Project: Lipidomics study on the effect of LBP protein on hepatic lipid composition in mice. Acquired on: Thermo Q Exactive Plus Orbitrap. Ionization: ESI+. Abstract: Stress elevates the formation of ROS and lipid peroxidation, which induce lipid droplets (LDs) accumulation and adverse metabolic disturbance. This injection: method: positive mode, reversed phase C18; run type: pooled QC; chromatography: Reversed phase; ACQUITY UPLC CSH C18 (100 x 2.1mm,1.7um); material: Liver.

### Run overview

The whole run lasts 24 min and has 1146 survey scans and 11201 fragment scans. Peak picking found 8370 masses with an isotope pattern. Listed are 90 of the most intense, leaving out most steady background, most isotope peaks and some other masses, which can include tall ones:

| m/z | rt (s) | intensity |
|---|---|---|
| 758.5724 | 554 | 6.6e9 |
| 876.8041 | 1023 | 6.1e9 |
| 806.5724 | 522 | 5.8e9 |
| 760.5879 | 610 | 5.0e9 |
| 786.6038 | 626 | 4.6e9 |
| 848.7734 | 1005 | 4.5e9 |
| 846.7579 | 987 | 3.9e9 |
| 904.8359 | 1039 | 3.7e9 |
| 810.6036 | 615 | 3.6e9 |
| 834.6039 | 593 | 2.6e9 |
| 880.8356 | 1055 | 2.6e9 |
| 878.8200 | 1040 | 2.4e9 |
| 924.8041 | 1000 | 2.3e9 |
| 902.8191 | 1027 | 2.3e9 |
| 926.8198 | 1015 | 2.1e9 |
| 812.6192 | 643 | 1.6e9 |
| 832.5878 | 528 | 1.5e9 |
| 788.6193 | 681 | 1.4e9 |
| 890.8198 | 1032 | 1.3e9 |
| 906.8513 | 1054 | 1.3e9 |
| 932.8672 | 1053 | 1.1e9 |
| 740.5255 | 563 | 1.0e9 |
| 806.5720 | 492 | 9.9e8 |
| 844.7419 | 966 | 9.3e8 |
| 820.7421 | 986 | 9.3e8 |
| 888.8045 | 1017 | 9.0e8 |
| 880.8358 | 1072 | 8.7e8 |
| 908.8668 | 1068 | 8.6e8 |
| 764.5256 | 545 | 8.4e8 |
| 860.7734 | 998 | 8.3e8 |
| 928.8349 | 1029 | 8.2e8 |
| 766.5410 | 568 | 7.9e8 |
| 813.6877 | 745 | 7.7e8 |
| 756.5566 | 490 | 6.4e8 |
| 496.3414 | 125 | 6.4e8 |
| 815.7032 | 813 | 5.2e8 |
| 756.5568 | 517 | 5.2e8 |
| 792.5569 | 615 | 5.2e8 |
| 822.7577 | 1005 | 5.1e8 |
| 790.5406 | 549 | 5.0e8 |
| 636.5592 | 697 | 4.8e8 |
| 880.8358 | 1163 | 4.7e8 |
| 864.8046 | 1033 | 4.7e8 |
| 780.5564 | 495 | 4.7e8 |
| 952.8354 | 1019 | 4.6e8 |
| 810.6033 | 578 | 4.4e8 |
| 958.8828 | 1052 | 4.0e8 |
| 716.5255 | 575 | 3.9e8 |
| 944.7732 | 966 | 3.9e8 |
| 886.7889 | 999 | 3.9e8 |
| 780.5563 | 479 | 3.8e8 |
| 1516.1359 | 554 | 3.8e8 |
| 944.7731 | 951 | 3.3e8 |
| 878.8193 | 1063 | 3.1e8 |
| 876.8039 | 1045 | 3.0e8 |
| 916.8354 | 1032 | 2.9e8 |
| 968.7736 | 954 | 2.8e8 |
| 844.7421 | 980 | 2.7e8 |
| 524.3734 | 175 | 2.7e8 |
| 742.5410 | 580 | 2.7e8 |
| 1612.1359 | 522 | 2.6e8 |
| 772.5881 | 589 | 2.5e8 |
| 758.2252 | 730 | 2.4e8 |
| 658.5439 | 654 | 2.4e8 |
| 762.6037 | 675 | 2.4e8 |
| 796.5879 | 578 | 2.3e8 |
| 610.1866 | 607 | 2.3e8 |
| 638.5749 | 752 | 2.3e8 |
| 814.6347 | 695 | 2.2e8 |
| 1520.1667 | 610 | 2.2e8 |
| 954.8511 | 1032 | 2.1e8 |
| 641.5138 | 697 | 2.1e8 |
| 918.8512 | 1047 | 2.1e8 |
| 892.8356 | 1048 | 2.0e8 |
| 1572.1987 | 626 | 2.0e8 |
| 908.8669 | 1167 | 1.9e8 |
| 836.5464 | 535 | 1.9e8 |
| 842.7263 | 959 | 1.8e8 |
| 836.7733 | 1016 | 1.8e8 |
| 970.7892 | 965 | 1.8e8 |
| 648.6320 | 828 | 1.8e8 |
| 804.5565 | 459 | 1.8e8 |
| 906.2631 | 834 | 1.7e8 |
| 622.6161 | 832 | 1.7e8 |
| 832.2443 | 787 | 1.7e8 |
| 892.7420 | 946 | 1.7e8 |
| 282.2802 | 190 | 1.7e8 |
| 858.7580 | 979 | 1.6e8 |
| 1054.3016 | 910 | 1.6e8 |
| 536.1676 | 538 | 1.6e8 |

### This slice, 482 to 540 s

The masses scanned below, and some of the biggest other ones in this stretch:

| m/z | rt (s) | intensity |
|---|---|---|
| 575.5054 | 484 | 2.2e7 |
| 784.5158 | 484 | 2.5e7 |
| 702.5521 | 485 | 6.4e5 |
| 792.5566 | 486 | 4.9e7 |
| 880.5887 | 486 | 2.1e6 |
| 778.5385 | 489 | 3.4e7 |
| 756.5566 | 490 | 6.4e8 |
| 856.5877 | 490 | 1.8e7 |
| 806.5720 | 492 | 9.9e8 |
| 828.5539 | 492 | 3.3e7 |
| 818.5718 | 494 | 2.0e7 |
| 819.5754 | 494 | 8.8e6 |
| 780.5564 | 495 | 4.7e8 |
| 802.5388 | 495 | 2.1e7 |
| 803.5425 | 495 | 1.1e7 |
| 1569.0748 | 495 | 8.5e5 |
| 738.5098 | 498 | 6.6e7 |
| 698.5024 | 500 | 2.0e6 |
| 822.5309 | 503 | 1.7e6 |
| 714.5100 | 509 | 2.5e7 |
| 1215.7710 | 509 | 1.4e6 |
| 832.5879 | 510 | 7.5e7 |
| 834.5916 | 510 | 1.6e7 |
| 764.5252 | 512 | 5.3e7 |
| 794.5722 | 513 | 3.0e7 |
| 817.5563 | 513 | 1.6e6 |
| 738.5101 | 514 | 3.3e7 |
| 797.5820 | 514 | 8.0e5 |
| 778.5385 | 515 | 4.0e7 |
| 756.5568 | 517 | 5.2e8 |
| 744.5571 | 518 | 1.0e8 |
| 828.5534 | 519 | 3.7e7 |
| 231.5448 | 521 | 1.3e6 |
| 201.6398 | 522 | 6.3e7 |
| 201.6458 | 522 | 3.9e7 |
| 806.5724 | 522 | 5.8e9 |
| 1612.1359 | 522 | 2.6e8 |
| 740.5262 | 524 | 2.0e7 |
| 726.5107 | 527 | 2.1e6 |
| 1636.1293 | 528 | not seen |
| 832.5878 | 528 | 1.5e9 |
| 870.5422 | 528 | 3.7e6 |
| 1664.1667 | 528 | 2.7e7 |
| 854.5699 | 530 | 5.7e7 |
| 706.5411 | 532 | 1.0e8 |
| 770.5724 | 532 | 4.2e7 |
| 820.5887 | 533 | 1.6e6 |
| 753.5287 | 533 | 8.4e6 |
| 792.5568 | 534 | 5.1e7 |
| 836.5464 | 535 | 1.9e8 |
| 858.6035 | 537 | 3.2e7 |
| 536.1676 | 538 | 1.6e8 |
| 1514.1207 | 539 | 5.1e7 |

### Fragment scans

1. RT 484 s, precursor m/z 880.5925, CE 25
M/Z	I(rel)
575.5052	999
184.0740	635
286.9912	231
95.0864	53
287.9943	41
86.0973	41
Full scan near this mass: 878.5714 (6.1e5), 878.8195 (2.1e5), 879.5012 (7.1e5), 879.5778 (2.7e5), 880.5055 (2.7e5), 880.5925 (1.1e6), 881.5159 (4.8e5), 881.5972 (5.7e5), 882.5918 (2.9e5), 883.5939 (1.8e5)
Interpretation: phosphatidylcholine; PC 44:11; C52H82NO8P; [M+H]+.
Fragment ions:
86.0973: C5H12N+
95.0864: C7H11+
184.0740: C5H15NO4P+

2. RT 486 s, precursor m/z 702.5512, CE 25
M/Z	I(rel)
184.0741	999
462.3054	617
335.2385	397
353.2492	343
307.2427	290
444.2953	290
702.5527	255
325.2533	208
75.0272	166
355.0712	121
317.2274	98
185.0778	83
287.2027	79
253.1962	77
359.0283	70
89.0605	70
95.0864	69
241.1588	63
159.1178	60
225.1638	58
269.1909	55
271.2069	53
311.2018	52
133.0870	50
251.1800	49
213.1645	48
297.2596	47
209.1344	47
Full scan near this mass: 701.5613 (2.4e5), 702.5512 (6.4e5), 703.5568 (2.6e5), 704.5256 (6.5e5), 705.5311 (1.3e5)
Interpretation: Small ions: 159.1178 C12H15+, 95.0864 C7H11+, 89.0605 C4H9O2+. Ranked ion formulas (unconfirmed): C37H77NNaO9+ 0.08. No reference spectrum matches.

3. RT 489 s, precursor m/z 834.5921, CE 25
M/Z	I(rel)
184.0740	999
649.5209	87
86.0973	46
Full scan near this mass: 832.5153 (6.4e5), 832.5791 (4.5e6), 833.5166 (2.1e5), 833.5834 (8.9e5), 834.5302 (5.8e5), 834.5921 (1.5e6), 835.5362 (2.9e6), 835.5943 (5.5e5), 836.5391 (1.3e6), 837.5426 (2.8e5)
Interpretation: A weak lead: PC 36:2;O3, C44H84NO11P, [M+H]+. Confidence 0.51.
Fragment ions:
86.0973: C5H12N+
184.0740: C5H15NO4P+
649.5209: C36H74O7P+

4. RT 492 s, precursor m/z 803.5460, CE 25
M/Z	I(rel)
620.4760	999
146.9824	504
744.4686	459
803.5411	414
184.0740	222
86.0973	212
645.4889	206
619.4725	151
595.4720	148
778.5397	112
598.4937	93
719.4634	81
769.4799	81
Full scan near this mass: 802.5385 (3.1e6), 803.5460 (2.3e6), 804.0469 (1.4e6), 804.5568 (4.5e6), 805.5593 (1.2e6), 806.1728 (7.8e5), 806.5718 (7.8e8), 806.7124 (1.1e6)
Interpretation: Likely the lipid PC 36:5 (C44H78NO8P, [M+Na]+). The selected precursor is its M+1 isotope peak. Confidence 0.83.

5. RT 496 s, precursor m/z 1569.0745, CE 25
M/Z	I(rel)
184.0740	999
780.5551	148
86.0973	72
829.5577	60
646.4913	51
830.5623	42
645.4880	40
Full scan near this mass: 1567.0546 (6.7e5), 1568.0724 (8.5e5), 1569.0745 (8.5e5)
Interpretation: Tentative composition C88H152N3O16P2+.
Fragment ions:
86.0973: C5H12N+

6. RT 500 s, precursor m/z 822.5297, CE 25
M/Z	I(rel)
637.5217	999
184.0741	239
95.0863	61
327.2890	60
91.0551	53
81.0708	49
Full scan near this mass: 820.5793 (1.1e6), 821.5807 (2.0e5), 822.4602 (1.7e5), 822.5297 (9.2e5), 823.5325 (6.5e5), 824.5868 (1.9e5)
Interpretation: PS 39:6, C45H76NO10P, [M+H]+; phosphatidylserine by its class-specific fragments.
Fragment ions:
81.0708: C6H9+
91.0551: C7H7+
95.0863: C7H11+

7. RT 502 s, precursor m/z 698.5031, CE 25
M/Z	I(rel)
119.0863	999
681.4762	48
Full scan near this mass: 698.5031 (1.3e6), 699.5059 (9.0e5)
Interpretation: C42H68NO7+; most likely C42H64O7 as [M+NH4]+. No structure assigned. Confidence 0.71.
Fragment ions:
119.0863: C9H11+
681.4762: C42H65O7+ (NH3 lost)
Candidates for C42H64O7 [M+NH4]+, with the chance of each:
CCCCCCCCCCCCCCCCCC(=O)OCC(O)C1OC(c2ccc(C)c(C)c2)OC2COC(c3ccc(C)c(C)c3)OC21 (33%)
something else (67%)

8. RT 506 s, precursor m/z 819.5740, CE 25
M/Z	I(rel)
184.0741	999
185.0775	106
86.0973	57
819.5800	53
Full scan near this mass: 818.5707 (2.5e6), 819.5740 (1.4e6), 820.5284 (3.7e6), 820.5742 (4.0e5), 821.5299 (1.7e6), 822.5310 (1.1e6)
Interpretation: Tentatively CCC=CCC=CCC=CCCCCCCCC(=O)OC(COC(=O)CCCCCC=CCC=CCC=CCC=CCCCCC)COP(=O)(O)OCCN(C)C or a related isomer (C47H80NO8P, [M+H]+). Confidence 0.52. Class: Glycerophospholipids. The selected precursor is its M+1 isotope peak.

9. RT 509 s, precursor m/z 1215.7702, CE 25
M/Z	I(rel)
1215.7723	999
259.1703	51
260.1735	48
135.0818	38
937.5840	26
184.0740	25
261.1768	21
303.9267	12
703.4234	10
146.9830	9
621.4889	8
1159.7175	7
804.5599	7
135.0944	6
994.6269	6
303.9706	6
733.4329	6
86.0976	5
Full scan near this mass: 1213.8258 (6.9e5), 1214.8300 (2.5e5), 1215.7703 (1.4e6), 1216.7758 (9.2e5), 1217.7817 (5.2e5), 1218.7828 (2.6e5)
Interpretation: Small ions: 135.0818 C9H11O+, 86.0976 C5H12N+. No formula scored well. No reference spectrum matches.

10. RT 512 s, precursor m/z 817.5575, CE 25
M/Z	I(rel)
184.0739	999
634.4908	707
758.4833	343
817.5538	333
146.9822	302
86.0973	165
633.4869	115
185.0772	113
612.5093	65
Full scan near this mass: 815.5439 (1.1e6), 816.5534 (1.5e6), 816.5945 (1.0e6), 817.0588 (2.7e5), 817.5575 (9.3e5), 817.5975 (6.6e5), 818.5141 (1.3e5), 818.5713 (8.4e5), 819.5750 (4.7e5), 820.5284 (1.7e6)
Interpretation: Tentative composition C45H80NNaO8P+. Confidence 0.82. Class: Glycerophospholipids. The selected precursor is its M+1 isotope peak.

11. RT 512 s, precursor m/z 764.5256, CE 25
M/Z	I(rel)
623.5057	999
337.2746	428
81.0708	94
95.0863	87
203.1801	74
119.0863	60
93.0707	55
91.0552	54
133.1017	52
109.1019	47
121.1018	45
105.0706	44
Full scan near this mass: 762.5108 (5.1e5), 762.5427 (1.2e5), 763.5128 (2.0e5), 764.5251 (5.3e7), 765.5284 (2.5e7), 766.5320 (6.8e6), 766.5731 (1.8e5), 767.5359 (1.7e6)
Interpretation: Lipid: PE 38:6 (C43H74NO8P, [M+H]+). Sum composition; the individual chains are not resolved.
Fragment ions:
81.0708: C6H9+
91.0552: C7H7+
93.0707: C7H9+
95.0863: C7H11+
105.0706: C8H9+
109.1019: C8H13+
119.0863: C9H11+
121.1018: C9H13+
133.1017: C10H13+
203.1801: C15H23+

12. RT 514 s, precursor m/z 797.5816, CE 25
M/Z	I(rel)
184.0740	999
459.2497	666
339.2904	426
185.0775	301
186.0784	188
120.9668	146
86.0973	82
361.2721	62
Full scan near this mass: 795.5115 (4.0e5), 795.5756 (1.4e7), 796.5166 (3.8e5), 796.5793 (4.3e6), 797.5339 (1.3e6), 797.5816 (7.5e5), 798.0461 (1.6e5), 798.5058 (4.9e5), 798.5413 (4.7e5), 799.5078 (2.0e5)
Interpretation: The ion is C44H82N2O8P+. Another ion of the same compound would help confirm this. The spectrum may be mixed.

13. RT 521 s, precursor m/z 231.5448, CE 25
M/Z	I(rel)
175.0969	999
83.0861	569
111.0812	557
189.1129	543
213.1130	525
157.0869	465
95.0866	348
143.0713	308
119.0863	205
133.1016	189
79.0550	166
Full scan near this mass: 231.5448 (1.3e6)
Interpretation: No formula scored well. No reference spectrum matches.

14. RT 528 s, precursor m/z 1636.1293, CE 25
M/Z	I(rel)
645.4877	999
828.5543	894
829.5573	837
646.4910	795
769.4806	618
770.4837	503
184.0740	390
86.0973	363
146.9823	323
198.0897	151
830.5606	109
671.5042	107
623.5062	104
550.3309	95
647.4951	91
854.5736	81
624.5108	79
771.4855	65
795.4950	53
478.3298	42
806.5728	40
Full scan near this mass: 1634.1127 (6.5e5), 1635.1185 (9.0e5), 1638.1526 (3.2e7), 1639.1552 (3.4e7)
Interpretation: Tentative composition C94H161N2O16P2+. Another ion of the same compound would help confirm this. Some main peaks are unassigned, so the spectrum may be mixed.

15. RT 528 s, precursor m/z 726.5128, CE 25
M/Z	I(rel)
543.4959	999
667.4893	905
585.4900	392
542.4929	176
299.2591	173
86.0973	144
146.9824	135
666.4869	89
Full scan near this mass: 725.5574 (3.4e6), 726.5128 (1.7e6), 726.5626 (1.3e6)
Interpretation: C40H73NO8P+; most likely C40H72NO8P as [M+H]+. No structure assigned. Confidence 0.97. Class: Glycerophospholipids.
Fragment ions:
86.0973: C5H12N+
543.4959: C33H68O3P+
585.4900: C38H65O4+

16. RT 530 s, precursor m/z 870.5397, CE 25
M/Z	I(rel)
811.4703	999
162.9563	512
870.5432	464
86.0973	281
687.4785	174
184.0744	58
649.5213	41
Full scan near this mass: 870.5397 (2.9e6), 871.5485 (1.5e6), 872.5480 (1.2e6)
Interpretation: Losses from the precursor: C3H9N to 811.4703. Small ions: 86.0973 C5H12N+. No formula scored well. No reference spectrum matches.

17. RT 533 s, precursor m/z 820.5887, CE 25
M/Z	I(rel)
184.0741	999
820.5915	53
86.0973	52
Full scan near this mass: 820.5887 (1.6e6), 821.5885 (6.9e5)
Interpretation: The ion is C47H83NO8P+. Confidence 0.99. Class: Glycerophospholipids.
Fragment ions:
86.0973: C5H12N+
184.0741: C5H15NO4P+
820.5915: precursor

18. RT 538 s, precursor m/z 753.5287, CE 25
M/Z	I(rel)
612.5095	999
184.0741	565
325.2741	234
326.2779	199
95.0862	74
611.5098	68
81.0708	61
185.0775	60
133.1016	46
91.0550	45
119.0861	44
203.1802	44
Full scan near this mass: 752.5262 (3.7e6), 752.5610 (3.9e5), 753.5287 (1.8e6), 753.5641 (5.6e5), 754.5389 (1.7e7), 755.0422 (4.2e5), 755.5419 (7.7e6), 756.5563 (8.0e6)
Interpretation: The ion is C42H75NO8P+. Confidence 0.98. Class: Glycerophospholipids. The selected precursor is its M+1 isotope peak.

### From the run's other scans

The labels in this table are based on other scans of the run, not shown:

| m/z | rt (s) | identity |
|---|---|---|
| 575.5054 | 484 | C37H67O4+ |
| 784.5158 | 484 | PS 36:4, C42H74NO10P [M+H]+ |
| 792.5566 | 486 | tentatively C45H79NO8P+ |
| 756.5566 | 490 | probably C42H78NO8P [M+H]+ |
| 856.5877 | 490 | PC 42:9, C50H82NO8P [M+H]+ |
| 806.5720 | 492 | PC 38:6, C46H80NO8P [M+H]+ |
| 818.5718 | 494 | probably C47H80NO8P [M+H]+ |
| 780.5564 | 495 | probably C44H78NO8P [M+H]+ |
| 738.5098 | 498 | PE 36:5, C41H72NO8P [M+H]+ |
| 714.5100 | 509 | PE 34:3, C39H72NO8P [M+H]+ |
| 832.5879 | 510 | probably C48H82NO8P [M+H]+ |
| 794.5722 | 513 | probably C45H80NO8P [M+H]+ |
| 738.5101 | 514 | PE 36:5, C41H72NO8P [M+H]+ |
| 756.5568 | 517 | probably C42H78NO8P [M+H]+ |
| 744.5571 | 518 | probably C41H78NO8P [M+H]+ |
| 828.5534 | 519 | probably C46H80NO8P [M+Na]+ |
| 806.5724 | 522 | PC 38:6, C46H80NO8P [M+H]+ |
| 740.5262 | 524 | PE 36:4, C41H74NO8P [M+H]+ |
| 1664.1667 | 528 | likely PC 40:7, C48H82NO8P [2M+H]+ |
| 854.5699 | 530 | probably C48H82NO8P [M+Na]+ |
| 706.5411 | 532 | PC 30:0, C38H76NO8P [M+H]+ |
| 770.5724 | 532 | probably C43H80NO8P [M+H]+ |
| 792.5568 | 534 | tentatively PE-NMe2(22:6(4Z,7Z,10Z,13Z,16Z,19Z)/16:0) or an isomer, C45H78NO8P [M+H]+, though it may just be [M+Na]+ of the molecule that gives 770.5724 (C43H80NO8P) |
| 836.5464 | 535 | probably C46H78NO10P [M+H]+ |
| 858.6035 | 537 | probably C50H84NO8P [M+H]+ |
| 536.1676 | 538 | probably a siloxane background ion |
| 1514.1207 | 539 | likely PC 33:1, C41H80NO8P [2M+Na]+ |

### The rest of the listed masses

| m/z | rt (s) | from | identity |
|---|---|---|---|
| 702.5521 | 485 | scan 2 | no label |
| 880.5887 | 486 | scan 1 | PC 44:11, C52H82NO8P [M+H]+ |
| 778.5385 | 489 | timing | probably [M+Na]+ of the molecule that gives 756.5566 (C42H78NO8P) |
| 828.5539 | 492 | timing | probably [M+Na]+ of the molecule that gives 806.5720 (PC 38:6) |
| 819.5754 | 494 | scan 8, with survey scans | probably an isotope peak of 818.5718 |
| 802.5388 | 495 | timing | probably [M+Na]+ of the molecule that gives 780.5564 (C44H78NO8P) |
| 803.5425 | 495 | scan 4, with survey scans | probably an isotope peak of 802.5388 |
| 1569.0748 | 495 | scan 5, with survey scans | probably an isotope peak of 1568.0703, and not the ion that its scan alone suggests |
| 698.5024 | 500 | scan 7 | probably C42H64O7 [M+NH4]+ |
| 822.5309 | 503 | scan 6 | PS 39:6, C45H76NO10P [M+H]+ |
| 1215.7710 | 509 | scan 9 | no label |
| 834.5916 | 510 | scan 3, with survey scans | probably an isotope peak of 832.5879, and not the ion that its scan alone suggests |
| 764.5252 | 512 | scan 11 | PE 38:6, C43H74NO8P [M+H]+ |
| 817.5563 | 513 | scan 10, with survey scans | probably an isotope peak of 816.5536 |
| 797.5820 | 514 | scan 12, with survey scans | probably an isotope peak of 794.5722, and not the ion that its scan alone suggests |
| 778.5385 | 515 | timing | probably [M+Na]+ of the molecule that gives 756.5568 (C42H78NO8P) |
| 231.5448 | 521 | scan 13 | no label |
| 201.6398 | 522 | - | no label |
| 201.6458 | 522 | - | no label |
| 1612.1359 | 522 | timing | probably [2M+H]+ of the molecule that gives 806.5724 (PC 38:6) |
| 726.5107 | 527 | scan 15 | probably C40H72NO8P [M+H]+ |
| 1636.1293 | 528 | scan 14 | tentatively C94H161N2O16P2+ (the spectrum may be mixed) (not in the survey scan, so doubtful) |
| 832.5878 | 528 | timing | probably [M+H]+ of the molecule that gives 1664.1667 (likely PC 40:7) |
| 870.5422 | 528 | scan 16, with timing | probably [M+K]+ of the molecule that gives 854.5699 (C48H82NO8P) |
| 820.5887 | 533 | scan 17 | C47H83NO8P+ |
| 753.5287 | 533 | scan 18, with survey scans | probably an isotope peak of 752.5259 |

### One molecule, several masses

- At 490 s, 2 masses probably come from one molecule, C42H78NO8P: 756.5566 [M+H]+ and 778.5385 [M+Na]+.
- At 492 s, 2 masses probably come from one molecule, PC 38:6 (C46H80NO8P): 806.5720 [M+H]+ and 828.5539 [M+Na]+.
- At 495 s, 2 masses probably come from one molecule, C44H78NO8P: 780.5564 [M+H]+ and 802.5388 [M+Na]+.
- At 517 s, 2 masses probably come from one molecule, C42H78NO8P: 756.5568 [M+H]+ and 778.5385 [M+Na]+.
- At 522 s, 2 masses probably come from one molecule, PC 38:6 (C46H80NO8P): 806.5724 [M+H]+ and 1612.1359 [2M+H]+.
- At 528 s, 2 masses probably come from one molecule, likely PC 40:7 (C48H82NO8P): 1664.1667 [2M+H]+ and 832.5878 [M+H]+.
- At 530 s, 2 masses probably come from one molecule, C48H82NO8P: 854.5699 [M+Na]+ and 870.5422 [M+K]+.